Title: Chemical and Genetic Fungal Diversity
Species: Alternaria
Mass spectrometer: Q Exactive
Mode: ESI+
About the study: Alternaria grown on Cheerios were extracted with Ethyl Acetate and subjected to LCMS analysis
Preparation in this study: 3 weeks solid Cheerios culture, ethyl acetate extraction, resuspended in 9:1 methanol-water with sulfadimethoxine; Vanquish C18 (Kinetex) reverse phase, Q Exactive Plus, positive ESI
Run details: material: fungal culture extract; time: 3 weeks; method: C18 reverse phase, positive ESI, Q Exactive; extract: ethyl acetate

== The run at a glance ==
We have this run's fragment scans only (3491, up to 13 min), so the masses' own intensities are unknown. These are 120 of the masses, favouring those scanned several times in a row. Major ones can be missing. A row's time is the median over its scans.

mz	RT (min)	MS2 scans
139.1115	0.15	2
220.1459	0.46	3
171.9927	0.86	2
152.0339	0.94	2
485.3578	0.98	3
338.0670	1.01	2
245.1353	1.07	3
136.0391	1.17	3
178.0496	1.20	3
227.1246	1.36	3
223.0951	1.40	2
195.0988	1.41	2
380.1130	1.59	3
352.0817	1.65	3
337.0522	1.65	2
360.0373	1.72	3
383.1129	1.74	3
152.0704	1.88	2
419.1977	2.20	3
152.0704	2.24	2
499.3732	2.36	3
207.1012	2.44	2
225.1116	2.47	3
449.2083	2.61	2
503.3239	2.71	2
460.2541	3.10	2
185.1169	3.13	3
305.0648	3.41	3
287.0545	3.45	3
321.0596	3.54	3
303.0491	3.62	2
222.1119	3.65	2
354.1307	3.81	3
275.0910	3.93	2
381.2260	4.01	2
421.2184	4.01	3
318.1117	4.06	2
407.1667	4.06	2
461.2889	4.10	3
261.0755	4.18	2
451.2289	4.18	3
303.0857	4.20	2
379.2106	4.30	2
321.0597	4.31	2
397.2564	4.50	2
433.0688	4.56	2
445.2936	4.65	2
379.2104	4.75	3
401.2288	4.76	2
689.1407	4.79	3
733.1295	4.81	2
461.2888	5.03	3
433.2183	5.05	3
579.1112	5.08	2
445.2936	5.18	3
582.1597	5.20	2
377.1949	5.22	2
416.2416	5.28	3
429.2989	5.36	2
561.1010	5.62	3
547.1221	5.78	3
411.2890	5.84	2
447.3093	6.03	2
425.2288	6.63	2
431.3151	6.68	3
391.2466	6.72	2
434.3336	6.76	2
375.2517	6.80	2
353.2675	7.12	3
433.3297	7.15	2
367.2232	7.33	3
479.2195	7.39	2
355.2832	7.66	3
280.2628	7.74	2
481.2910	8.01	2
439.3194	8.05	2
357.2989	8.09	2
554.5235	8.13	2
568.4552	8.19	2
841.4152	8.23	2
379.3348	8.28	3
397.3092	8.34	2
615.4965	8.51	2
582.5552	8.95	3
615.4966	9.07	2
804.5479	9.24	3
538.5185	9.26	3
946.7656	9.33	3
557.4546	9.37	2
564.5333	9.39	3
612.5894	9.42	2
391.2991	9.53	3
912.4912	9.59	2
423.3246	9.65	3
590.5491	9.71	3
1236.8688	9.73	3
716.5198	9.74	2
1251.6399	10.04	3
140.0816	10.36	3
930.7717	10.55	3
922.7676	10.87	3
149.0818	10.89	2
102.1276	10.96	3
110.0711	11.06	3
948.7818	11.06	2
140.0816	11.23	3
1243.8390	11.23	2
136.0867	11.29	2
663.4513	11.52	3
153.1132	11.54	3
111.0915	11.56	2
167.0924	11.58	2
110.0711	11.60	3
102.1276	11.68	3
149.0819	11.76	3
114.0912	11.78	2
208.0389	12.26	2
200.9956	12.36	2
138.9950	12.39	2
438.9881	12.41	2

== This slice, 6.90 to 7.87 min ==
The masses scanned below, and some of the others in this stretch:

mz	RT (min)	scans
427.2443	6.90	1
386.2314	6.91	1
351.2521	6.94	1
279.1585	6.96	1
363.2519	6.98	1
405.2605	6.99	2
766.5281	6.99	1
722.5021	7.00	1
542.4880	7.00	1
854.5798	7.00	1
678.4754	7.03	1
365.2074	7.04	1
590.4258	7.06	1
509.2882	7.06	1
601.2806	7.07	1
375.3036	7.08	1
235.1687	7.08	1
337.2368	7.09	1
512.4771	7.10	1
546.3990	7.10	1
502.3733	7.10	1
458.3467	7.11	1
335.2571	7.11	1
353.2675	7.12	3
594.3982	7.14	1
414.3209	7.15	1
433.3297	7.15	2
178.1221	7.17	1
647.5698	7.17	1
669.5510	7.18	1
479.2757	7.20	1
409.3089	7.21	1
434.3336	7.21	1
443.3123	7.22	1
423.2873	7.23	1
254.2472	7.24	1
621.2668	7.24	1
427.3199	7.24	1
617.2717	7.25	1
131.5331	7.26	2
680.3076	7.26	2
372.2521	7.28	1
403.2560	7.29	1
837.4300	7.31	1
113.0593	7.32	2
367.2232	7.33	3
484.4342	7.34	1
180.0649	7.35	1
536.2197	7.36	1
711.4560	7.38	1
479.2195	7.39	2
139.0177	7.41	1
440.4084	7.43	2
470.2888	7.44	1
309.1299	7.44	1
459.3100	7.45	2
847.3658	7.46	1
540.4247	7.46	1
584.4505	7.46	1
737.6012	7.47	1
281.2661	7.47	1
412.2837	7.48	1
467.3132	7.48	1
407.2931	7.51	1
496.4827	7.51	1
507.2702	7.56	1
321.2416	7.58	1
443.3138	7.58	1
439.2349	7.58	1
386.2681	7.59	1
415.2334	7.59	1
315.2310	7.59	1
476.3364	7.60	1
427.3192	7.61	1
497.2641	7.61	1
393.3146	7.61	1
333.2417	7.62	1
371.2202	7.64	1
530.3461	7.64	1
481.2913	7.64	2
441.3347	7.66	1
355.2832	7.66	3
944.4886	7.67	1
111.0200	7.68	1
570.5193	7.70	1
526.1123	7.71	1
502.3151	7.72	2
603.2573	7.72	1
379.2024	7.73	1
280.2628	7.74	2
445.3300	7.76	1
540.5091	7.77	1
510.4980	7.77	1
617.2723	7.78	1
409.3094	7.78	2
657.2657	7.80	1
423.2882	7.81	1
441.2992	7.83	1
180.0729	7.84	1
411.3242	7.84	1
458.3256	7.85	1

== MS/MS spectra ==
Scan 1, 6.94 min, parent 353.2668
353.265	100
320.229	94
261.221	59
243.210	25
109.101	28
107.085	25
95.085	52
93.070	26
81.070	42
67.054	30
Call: Best ion formula, uncertain: C19H38NaO4+. Another ion of the same compound would help confirm this.
Fragment ions:
m/z 67.054 C5H7+
m/z 81.070 C6H9+
m/z 93.070 C7H9+
m/z 95.085 C7H11+
m/z 107.085 C8H11+
m/z 109.101 C8H13+
m/z 243.210 C18H27+
m/z 261.221 C18H29O+
m/z 353.265 precursor

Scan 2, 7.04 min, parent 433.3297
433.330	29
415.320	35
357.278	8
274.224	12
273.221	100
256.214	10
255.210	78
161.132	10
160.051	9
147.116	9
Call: [M+H]+ of C27H44O4; a weak lead is Barbourgenin, CC1C2C(CC3C4CCC5CC(O)CCC5(C)C4CCC32C)OC12CCC(CO)CO2 or something close to it.
Fragment ions:
m/z 147.116 C11H15+
m/z 161.132 C12H17+
m/z 255.210 C19H27+
m/z 273.221 C19H29O+
m/z 357.278 C24H37O2+ (loss of C3H8O2)
m/z 415.320 C27H43O3+ (loss of H2O)
m/z 433.330 precursor

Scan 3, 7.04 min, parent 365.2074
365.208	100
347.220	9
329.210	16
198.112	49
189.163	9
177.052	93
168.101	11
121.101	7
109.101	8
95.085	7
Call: C22H30NaO3+; most likely C22H30O3 as [M+Na]+. No structure assigned.
Fragment ions:
m/z 95.085 C7H11+
m/z 109.101 C8H13+
m/z 177.052 C8H10NaO3+
m/z 189.163 C14H21+
m/z 329.210 C21H29O3+ (loss of CHNa)
m/z 365.208 precursor

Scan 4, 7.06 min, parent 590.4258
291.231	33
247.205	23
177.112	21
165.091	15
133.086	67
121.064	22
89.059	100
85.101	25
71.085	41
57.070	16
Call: [M+NH4]+ of C31H56O9; a weak lead is CCCCCCCCCc1ccc(OCCOCCOCCOCCOCCOCCOCCOCCO)cc1 or something close to it. Likely class: Phenol ethers.
Fragment ions:
m/z 57.070 C4H9+
m/z 71.085 C5H11+
m/z 85.101 C6H13+
m/z 121.064 C8H9O+
m/z 165.091 C10H13O2+
m/z 247.205 C17H27O+
m/z 291.231 C19H31O2+
Ranked candidates for C31H56O9 [M+NH4]+:
CCCCCCCCCc1ccc(OCCOCCOCCOCCOCCOCCOCCOCCO)cc1 30%
CCCCCCC(C)(C)c1ccc(OCCOCCOCCOCCOCCOCCOCCOCCO)cc1 20%
not listed 50%

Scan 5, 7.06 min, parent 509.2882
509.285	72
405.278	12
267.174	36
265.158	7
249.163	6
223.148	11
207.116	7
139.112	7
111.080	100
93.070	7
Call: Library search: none. Formula candidates: C31H41O6+ 0.83; C23H45N2O8S+ 0.10. If C31H41O6+: assigned ions: 405.278 C28H37O2+, 267.174 C19H23O+, 265.158 C19H21O+, 249.163 C19H21+, 223.148 C17H19+, 207.116 C16H15+, 139.112 C9H15O+, 111.080 C7H11O+, 93.070 C7H9+.

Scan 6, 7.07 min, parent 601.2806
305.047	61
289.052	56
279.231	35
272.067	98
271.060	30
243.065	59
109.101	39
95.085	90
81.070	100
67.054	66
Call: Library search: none. Formula: undetermined. By mass alone: 109.101 C8H13+, 95.085 C7H11+, 81.070 C6H9+, 67.054 C5H7+.

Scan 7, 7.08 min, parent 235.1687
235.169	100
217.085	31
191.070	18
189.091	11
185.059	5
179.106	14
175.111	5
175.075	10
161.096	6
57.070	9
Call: C15H23O2+; most likely C15H22O2 as [M+H]+. No structure assigned.

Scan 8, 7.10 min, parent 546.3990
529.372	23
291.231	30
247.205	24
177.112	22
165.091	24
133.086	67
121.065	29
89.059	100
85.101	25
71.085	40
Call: [M+NH4]+ of C29H52O8; a weak lead is CCCCCCCCCc1ccc(OCCOCCOCCOCCOCCOCCOCCO)cc1 or something close to it.
Fragment ions:
m/z 71.085 C5H11+
m/z 85.101 C6H13+
m/z 121.065 C8H9O+
m/z 165.091 C10H13O2+
m/z 247.205 C17H27O+
m/z 291.231 C19H31O2+
m/z 529.372 C29H53O8+ (loss of NH3)
Ranked candidates for C29H52O8 [M+NH4]+:
CCCCCCCCCc1ccc(OCCOCCOCCOCCOCCOCCOCCO)cc1 22%
CCCCCCC(C)(C)c1ccc(OCCOCCOCCOCCOCCOCCOCCO)cc1 18%
not listed 60%

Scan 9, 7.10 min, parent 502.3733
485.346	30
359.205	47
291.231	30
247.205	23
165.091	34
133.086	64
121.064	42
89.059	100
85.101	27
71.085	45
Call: C27H52NO7+; most likely C27H48O7 as [M+NH4]+. No structure assigned. Likely class: Benzene and substituted derivatives.
Fragment ions:
m/z 71.085 C5H11+
m/z 85.101 C6H13+
m/z 121.064 C8H9O+
m/z 165.091 C10H13O2+
m/z 247.205 C17H27O+
m/z 359.205 C18H31O7+
m/z 485.346 C27H49O7+ (loss of NH3)
Ranked candidates for C27H48O7 [M+NH4]+:
CCCCCCC(C)(C)c1ccc(OCCOCCOCCOCCOCCOCCO)cc1 21%
CCCCCCCCCc1ccc(OCCOCCOCCOCCOCCOCCO)cc1 14%
not listed 65%

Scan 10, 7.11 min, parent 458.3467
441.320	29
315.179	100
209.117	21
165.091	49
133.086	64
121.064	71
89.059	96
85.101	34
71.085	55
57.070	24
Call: C25H48NO6+; most likely C25H44O6 as [M+NH4]+. No structure assigned. Likely class: Benzene and substituted derivatives.
Fragment ions:
m/z 57.070 C4H9+
m/z 71.085 C5H11+
m/z 85.101 C6H13+
m/z 121.064 C8H9O+
m/z 165.091 C10H13O2+
m/z 209.117 C12H17O3+
m/z 315.179 C16H27O6+
m/z 441.320 C25H45O6+ (loss of NH3)
Ranked candidates for C25H44O6 [M+NH4]+:
CCCCCCC(C)(C)c1ccc(OCCOCCOCCOCCOCCO)cc1 28%
CCCCCCCCCc1ccc(OCCOCCOCCOCCOCCO)cc1 14%
not listed 58%

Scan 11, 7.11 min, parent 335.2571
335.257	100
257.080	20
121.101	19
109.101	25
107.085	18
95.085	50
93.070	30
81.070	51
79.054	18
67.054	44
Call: Tentatively the lipid MG 18:3 (C21H36O4, [M+H-H2O]+).
Fragment ions:
m/z 67.054 C5H7+
m/z 79.054 C6H7+
m/z 81.070 C6H9+
m/z 93.070 C7H9+
m/z 95.085 C7H11+
m/z 107.085 C8H11+
m/z 109.101 C8H13+
m/z 335.257 precursor

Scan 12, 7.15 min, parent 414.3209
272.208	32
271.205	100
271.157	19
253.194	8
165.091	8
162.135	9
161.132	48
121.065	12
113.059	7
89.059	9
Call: The ion is C23H44NO5+. This scan alone may not settle the call. Much of the strong signal is not assigned to this ion.

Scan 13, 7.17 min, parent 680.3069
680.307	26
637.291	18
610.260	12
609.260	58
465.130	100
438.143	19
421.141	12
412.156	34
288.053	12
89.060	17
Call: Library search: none. Formula: undetermined. By mass alone: 89.060 C4H9O2+. Possible markers: 89.060 (polyethylene glycol unit).

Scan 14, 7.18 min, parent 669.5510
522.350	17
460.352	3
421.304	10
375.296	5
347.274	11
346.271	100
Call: Best ion formula, uncertain: C40H74N2NaO4+.
Fragment ions:
m/z 346.271 C20H37NNaO2+
m/z 375.296 C21H40N2NaO2+

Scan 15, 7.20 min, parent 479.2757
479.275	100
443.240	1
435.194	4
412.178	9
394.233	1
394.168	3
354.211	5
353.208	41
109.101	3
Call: Best ion formula, uncertain: C28H40NaO5+. This scan alone may not settle the call.
Fragment ions:
m/z 109.101 C8H13+
m/z 353.208 C21H30NaO3+
m/z 479.275 precursor

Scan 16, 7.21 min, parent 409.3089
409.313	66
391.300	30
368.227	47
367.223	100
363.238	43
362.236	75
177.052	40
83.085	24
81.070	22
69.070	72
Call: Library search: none. Formula: undetermined. By mass alone: 83.085 C6H11+, 81.070 C6H9+, 69.070 C5H9+.

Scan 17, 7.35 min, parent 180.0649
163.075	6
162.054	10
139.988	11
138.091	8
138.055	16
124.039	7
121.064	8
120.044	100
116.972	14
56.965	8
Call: [M+H]+ of C9H9NO3; a weak lead is N-Acetylanthranilic acid, CC(=O)Nc1ccccc1C(=O)O or something close to it.
Fragment ions:
m/z 120.044 C7H6NO+ (loss of C2H4O2)
m/z 121.064 C8H9O+ (loss of CHNO2)
m/z 124.039 C6H6NO2+ (loss of C3H4O)
m/z 138.055 C7H8NO2+ (loss of C2H2O)
m/z 162.054 C9H8NO2+ (loss of H2O)
Ranked candidates for C9H9NO3 [M+H]+:
N-Acetylanthranilic acid, CC(=O)Nc1ccccc1C(=O)O 32%
1-(3-hydroxy-3H-2,1-benzoxazol-1-yl)ethanone, CC(=O)N1OC(O)c2ccccc21 7%
not listed 61%

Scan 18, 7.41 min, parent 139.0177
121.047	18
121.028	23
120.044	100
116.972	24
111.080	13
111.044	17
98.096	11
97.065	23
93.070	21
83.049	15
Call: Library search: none. Formula: undetermined.

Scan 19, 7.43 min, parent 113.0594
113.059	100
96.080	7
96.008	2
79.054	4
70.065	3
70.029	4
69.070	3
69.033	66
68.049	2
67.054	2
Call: [M+H-H2O]+ of C6H10O3; best candidate, uncertain: (Hydroxyethyl)methacrylate, C=C(C)C(=O)OCCO.
Fragment ions:
m/z 69.033 C4H5O+ (loss of C2H4O)
m/z 113.059 precursor
Ranked candidates for C6H10O3 [M+H-H2O]+:
(Hydroxyethyl)methacrylate, C=C(C)C(=O)OCCO 67%
not listed 33%

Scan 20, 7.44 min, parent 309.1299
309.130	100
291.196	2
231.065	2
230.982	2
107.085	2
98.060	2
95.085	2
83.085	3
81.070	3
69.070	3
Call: C14H22NaO6+; most likely C14H22O6 as [M+Na]+. No structure assigned.
Fragment ions:
m/z 69.070 C5H9+
m/z 81.070 C6H9+
m/z 83.085 C6H11+
m/z 95.085 C7H11+
m/z 107.085 C8H11+
m/z 309.130 precursor

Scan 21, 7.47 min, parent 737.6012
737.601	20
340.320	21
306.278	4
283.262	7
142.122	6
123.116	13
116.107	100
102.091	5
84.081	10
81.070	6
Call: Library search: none. Formula candidates: C43H81N2O7+ 0.71. If C43H81N2O7+: fragment formulas: 340.320 C21H42NO2+, 283.262 C18H35O2+, 142.122 C8H16NO+, 123.116 C9H15+, 116.107 C6H14NO+, 102.091 C5H12NO+, 84.081 C5H10N+, 81.070 C6H9+.

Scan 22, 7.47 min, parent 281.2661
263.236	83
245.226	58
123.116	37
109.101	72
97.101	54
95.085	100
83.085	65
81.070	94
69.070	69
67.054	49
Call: Tentatively the lipid FA 18:2 amide (C18H33NO, [M+H]+). What was isolated is the M+1 isotope of that ion.

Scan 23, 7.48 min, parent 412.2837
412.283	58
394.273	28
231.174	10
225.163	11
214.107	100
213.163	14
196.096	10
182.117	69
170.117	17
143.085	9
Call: The ion is C26H38NO3+. Likely class: Prenol lipids.
Fragment ions:
m/z 143.085 C11H11+
m/z 170.117 C9H16NO2+
m/z 182.117 C10H16NO2+
m/z 196.096 C10H14NO3+
m/z 213.163 C16H21+
m/z 225.163 C17H21+
m/z 231.174 C16H23O+
m/z 394.273 C26H36NO2+ (loss of H2O)
m/z 412.283 precursor

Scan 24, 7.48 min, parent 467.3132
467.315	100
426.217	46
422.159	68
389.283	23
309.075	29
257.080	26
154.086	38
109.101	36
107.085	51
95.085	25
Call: Best ion formula, uncertain: C28H44NaO4+. Another ion of the same compound would help confirm this.
Fragment ions:
m/z 95.085 C7H11+
m/z 107.085 C8H11+
m/z 109.101 C8H13+
m/z 389.283 C28H37O+
m/z 467.315 precursor

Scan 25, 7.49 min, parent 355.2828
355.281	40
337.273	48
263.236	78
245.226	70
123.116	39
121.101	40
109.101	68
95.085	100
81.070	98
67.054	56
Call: C21H39O4+; most likely C21H38O4 as [M+H]+. No structure assigned.
Fragment ions:
m/z 67.054 C5H7+
m/z 81.070 C6H9+
m/z 95.085 C7H11+
m/z 109.101 C8H13+
m/z 123.116 C9H15+
m/z 245.226 C18H29+
m/z 263.236 C18H31O+ (loss of C3H8O3)
m/z 337.273 C21H37O3+ (loss of H2O)
m/z 355.281 precursor

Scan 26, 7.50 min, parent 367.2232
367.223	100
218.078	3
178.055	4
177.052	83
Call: Best ion formula, uncertain: C22H32NaO3+. Likely class: Prenol lipids.
Fragment ions:
m/z 177.052 C8H10NaO3+
m/z 367.223 precursor
Ranked candidates for C22H32O3 [M+Na]+:
Tricycloalternarene 4a, COC1CCC(=O)C2=C1OC1(C)CC=C(C(C)CCC=C(C)C)C1C2 19%
Tricycloalternarene 4b, COC1CCC2=C(CC3C(C(C)CCC=C(C)C)=CCC3(C)O2)C1=O 16%
not listed 65%

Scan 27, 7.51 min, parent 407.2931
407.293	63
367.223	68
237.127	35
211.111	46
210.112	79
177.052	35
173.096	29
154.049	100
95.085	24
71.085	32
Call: Best ion formula, uncertain: C28H39O2+. Another ion of the same compound would help confirm this.

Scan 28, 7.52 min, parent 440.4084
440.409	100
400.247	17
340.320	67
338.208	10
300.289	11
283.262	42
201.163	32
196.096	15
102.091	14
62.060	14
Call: Best ion formula, uncertain: C27H54NO3+.
Fragment ions:
m/z 62.060 C2H8NO+
m/z 102.091 C5H12NO+
m/z 201.163 C15H21+
m/z 283.262 C18H35O2+
m/z 300.289 C18H38NO2+
m/z 340.320 C21H42NO2+
m/z 440.409 precursor
Ranked candidates for C27H53NO3 [M+H]+:
CCCCCCCCCCCCCCCC(=O)OCCN1C(C)(C)CC(O)CC1(C)C (in silico) 14%
not listed 86%

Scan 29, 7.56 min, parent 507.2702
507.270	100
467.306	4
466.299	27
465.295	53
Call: The ion is C29H40NaO6+. Another ion of the same compound would help confirm this.

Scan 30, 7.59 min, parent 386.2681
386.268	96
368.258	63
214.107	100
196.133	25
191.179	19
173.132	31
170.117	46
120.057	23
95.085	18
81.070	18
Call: C24H36NO3+; most likely C24H35NO3 as [M+H]+. No structure assigned.
Fragment ions:
m/z 81.070 C6H9+
m/z 95.085 C7H11+
m/z 120.057 C8H8O+•
m/z 170.117 C9H16NO2+
m/z 173.132 C13H17+
m/z 191.179 C14H23+
m/z 196.133 C11H18NO2+
m/z 368.258 C24H34NO2+ (loss of H2O)
m/z 386.268 precursor

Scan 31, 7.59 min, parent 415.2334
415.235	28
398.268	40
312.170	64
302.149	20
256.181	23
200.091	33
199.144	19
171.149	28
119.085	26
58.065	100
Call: [M+H]+ of C22H30N4O4; a weak lead is Tentoxin, CC(C)CC1NC(=O)C(C)N(C)C(=O)CNC(=O)C(=Cc2ccccc2)N(C)C1=O or something close to it. Likely class: Carboxylic acids and derivatives.
Fragment ions:
m/z 58.065 C3H8N+
m/z 119.085 C9H11+
m/z 171.149 C9H19N2O+
m/z 199.144 C10H19N2O2+
m/z 200.091 C9H14NO4+
m/z 256.181 C16H22N3+
m/z 302.149 C16H20N3O3+
m/z 312.170 C18H22N3O2+
m/z 415.235 precursor

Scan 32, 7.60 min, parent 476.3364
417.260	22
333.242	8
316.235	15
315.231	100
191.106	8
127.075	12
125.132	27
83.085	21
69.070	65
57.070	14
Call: [M+NH4]+ of C28H42O5; a weak lead is Chaxine B, CC(C)C(C)C=CC(C)C1CCC2C(=CC(=O)OC3(C)CCC(O)CC3=O)C(=O)CCC21C or something close to it.
Fragment ions:
m/z 57.070 C4H9+
m/z 69.070 C5H9+
m/z 83.085 C6H11+
m/z 125.132 C9H17+
m/z 127.075 C7H11O2+
m/z 191.106 C12H15O2+
m/z 315.231 C21H31O2+
m/z 333.242 C21H33O3+
Ranked candidates for C28H42O5 [M+NH4]+:
Chaxine B, CC(C)C(C)C=CC(C)C1CCC2C(=CC(=O)OC3(C)CCC(O)CC3=O)C(=O)CCC21C 33%
CC(C)C(C)C=CC(C)C1CCC2C(=CC(=O)OC3CCC(C)(O)C(=O)C3)C(=O)CCC21C 14%
not listed 53%

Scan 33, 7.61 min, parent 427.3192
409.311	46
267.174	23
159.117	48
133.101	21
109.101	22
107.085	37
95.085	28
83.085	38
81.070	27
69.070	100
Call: C28H43O3+; most likely C28H42O3 as [M+H]+. No structure assigned.
Fragment ions:
m/z 69.070 C5H9+
m/z 81.070 C6H9+
m/z 83.085 C6H11+
m/z 95.085 C7H11+
m/z 107.085 C8H11+
m/z 109.101 C8H13+
m/z 133.101 C10H13+
m/z 159.117 C12H15+
m/z 267.174 C19H23O+
Ranked candidates for C28H42O3 [M+H]+:
5,8-Epidioxyergosta-6,9(11),22-trien-3-ol, CC(C)C(C)C=CC(C)C1CCC2C34C=CC5(CC(O)CCC5(C)C3=CCC12C)OO4 7%
CC(C)C(C)C=CC(C)C1CCC2C3C(=O)C4OC45CC(O)CCC5(C)C3=CCC12C 6%
not listed 87%

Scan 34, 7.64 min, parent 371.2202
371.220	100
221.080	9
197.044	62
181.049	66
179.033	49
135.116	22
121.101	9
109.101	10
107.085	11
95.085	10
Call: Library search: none. Formula: undetermined. By mass alone: 135.116 C10H15+, 109.101 C8H13+, 107.085 C8H11+, 95.085 C7H11+.

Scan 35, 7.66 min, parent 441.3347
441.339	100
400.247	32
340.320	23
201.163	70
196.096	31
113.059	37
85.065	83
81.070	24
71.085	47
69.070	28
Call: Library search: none. Formula: undetermined. By mass alone: 113.059 C6H9O2+, 85.065 C5H9O+, 81.070 C6H9+, 71.085 C5H11+, 69.070 C5H9+.

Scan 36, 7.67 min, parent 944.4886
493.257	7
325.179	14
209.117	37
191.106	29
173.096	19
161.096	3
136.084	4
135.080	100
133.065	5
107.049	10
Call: C57H70NO11+; most likely C57H66O11 as [M+NH4]+. No structure assigned.
Fragment ions:
m/z 107.049 C7H7O+
m/z 133.065 C9H9O+
m/z 135.080 C9H11O+
m/z 173.096 C12H13O+
m/z 191.106 C12H15O2+
m/z 209.117 C12H17O3+
m/z 325.179 C21H25O3+
m/z 493.257 C30H37O6+
Ranked candidates for C57H66O11 [M+NH4]+:
CC(C)(c1ccc(OCC(O)CO)cc1)c1ccc(OCC(O)COc2ccc(C(C)(C)c3ccc(OCC(O)COc4ccc(C(C)(C)c5ccc(OCC6CO6)cc5)cc4)cc3)cc2)cc1 (in silico) 16%
not listed 84%

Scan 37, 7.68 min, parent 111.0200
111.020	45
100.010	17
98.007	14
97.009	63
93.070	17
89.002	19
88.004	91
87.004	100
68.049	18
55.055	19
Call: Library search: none. Formula: undetermined.

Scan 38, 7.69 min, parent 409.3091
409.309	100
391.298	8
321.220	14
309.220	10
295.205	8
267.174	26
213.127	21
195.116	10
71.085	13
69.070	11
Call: Best ion formula, uncertain: C28H41O2+. This scan alone may not settle the call.
Fragment ions:
m/z 69.070 C5H9+
m/z 71.085 C5H11+
m/z 195.116 C15H15+
m/z 213.127 C15H17O+
m/z 267.174 C19H23O+
m/z 295.205 C21H27O+
m/z 309.220 C22H29O+
m/z 321.220 C23H29O+ (loss of C5H12O)
m/z 391.298 C28H39O+ (loss of H2O)
m/z 409.309 precursor

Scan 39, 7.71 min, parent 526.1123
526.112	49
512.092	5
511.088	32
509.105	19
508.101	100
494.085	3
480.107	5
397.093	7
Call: C29H20NO9+; most likely C29H19NO9 as [M+H]+. No structure assigned.
Fragment ions:
m/z 480.107 C28H18NO7+ (loss of CH2O2)
m/z 508.101 C29H18NO8+ (loss of H2O)
m/z 511.088 C28H17NO9+•
m/z 526.112 precursor

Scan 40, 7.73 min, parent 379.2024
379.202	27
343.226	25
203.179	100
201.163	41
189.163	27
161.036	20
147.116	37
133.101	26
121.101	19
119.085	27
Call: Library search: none. Formula: undetermined. Neutral losses: HCl to 343.226. By mass alone: 147.116 C11H15+, 133.101 C10H13+, 119.085 C9H11+.

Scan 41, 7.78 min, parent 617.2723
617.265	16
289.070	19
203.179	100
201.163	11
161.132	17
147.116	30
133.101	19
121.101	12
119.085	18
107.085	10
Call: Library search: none. Formula candidates: C36H41O9+ 0.85. If right, neutral C36H40O9, [M+H]+. If C36H41O9+: peaks explained: 289.070 C15H13O6+, 203.179 C15H23+, 201.163 C15H21+, 161.132 C12H17+, 147.116 C11H15+, 133.101 C10H13+, 119.085 C9H11+, 107.085 C8H11+.

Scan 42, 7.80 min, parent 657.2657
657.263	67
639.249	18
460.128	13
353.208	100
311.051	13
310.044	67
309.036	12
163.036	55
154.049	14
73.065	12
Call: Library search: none. Formula: undetermined. By mass alone: 154.049 C7H8NO3+, 73.065 C4H9O+.

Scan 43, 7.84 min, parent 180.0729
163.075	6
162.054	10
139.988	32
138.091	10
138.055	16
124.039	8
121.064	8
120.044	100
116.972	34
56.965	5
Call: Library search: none. Formula: undetermined.

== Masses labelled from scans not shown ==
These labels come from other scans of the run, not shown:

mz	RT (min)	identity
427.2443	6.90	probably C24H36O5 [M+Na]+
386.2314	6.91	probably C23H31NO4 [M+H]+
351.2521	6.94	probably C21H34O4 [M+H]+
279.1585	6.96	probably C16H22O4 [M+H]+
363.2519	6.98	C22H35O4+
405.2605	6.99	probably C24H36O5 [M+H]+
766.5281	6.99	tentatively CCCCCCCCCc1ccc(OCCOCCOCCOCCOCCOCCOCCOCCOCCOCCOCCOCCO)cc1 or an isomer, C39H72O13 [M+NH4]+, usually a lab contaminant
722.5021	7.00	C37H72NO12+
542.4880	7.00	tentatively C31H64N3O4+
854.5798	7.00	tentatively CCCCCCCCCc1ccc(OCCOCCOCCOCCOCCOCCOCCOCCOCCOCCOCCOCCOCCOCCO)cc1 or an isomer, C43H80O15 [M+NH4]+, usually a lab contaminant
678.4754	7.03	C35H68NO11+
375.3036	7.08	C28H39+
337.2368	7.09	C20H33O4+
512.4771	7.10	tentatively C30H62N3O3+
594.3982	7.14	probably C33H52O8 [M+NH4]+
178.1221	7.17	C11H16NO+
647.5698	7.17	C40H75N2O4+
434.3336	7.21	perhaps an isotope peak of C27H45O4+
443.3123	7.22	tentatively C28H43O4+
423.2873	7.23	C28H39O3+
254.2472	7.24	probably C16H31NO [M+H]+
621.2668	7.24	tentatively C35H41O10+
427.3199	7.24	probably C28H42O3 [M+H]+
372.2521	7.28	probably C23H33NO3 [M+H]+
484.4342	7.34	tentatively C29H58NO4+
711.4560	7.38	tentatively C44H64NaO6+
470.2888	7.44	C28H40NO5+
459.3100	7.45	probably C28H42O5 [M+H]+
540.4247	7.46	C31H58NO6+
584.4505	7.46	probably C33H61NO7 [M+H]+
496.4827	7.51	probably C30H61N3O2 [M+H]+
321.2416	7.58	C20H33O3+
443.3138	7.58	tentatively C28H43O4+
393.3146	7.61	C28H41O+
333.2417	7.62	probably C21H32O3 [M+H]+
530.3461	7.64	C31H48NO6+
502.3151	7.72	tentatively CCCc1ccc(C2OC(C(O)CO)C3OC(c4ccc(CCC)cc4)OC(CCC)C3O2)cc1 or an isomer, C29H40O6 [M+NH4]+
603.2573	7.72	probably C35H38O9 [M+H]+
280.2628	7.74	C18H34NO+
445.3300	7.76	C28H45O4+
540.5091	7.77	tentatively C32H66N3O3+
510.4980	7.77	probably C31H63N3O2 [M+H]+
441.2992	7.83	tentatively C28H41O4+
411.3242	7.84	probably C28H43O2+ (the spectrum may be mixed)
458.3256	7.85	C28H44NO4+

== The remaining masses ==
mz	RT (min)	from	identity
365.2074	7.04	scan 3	probably C22H30O3 [M+Na]+
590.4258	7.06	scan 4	tentatively CCCCCCCCCc1ccc(OCCOCCOCCOCCOCCOCCOCCOCCO)cc1 or an isomer, C31H56O9 [M+NH4]+, usually a lab contaminant
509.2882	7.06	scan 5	no label
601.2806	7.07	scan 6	no label
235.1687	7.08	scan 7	probably C15H22O2 [M+H]+
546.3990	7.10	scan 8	tentatively CCCCCCCCCc1ccc(OCCOCCOCCOCCOCCOCCOCCO)cc1 or an isomer, C29H52O8 [M+NH4]+, usually a lab contaminant
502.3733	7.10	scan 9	probably C27H48O7 [M+NH4]+
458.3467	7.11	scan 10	probably C25H44O6 [M+NH4]+
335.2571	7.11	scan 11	tentatively MG 18:3, C21H36O4 [M+H-H2O]+
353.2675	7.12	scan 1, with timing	tentatively C19H38NaO4+, though it may just be [M+H]+ of the molecule that gives 335.2571 (tentatively MG 18:3)
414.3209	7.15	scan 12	probably C23H44NO5+ (the spectrum may be mixed)
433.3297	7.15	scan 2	tentatively Barbourgenin or an isomer, C27H44O4 [M+H]+
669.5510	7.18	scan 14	tentatively C40H74N2NaO4+
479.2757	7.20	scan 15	tentatively C28H40NaO5+
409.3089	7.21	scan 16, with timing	probably [M+H-H2O]+ of the molecule that gives 427.3199 (C28H42O3)
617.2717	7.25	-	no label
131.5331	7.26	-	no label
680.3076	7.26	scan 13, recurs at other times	no label (perhaps background, or a peak's tail)
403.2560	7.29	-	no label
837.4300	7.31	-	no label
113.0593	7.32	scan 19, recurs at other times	tentatively (Hydroxyethyl)methacrylate, C6H10O3 [M+H-H2O]+, usually a lab contaminant (perhaps background, or a peak's tail)
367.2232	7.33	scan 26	tentatively C22H32NaO3+
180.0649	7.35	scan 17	tentatively N-Acetylanthranilic acid or an isomer, C9H9NO3 [M+H]+
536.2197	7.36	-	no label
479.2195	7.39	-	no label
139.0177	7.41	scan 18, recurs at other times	no label (perhaps background, or a peak's tail)
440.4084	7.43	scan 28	tentatively C27H54NO3+
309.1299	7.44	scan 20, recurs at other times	probably C14H22O6 [M+Na]+ (perhaps background, or a peak's tail)
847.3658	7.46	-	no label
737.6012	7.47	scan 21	no label
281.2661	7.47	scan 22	perhaps an isotope peak of C18H34NO+
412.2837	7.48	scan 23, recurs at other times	C26H38NO3+ (perhaps background, or a peak's tail)
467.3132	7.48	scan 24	tentatively C28H44NaO4+
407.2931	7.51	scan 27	tentatively C28H39O2+
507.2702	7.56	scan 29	probably C29H40NaO6+
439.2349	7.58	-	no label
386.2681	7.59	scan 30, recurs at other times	probably C24H35NO3 [M+H]+ (perhaps background, or a peak's tail)
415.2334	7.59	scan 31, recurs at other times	tentatively Tentoxin or an isomer, C22H30N4O4 [M+H]+ (perhaps background, or a peak's tail)
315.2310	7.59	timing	probably [M+H-H2O]+ of the molecule that gives 333.2417 (C21H32O3)
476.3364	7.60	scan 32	tentatively Chaxine B or an isomer, C28H42O5 [M+NH4]+
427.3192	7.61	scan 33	probably C28H42O3 [M+H]+
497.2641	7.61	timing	probably [M+K]+ of the molecule that gives 476.3364 (tentatively Chaxine B or an isomer)
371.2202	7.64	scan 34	no label
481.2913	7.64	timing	probably [M+Na]+ of the molecule that gives 476.3364 (tentatively Chaxine B or an isomer)
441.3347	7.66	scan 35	no label
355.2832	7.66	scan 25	probably C21H38O4 [M+H]+
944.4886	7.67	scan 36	probably C57H66O11 [M+NH4]+
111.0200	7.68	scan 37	no label
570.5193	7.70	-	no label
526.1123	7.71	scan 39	probably C29H19NO9 [M+H]+
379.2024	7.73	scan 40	no label
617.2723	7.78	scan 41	no label
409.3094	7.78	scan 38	tentatively C28H41O2+
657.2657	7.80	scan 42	no label
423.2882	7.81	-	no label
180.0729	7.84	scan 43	no label

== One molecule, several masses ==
- At 7.24 min, 2 masses probably come from one molecule, C28H42O3: 427.3199 [M+H]+ and 409.3089 [M+H-H2O]+.
- At 7.60 min, 3 masses probably come from one molecule, tentatively Chaxine B or an isomer (C28H42O5): 476.3364 [M+NH4]+, 481.2913 [M+Na]+ and 497.2641 [M+K]+.
- At 7.62 min, 2 masses probably come from one molecule, C21H32O3: 333.2417 [M+H]+ and 315.2310 [M+H-H2O]+.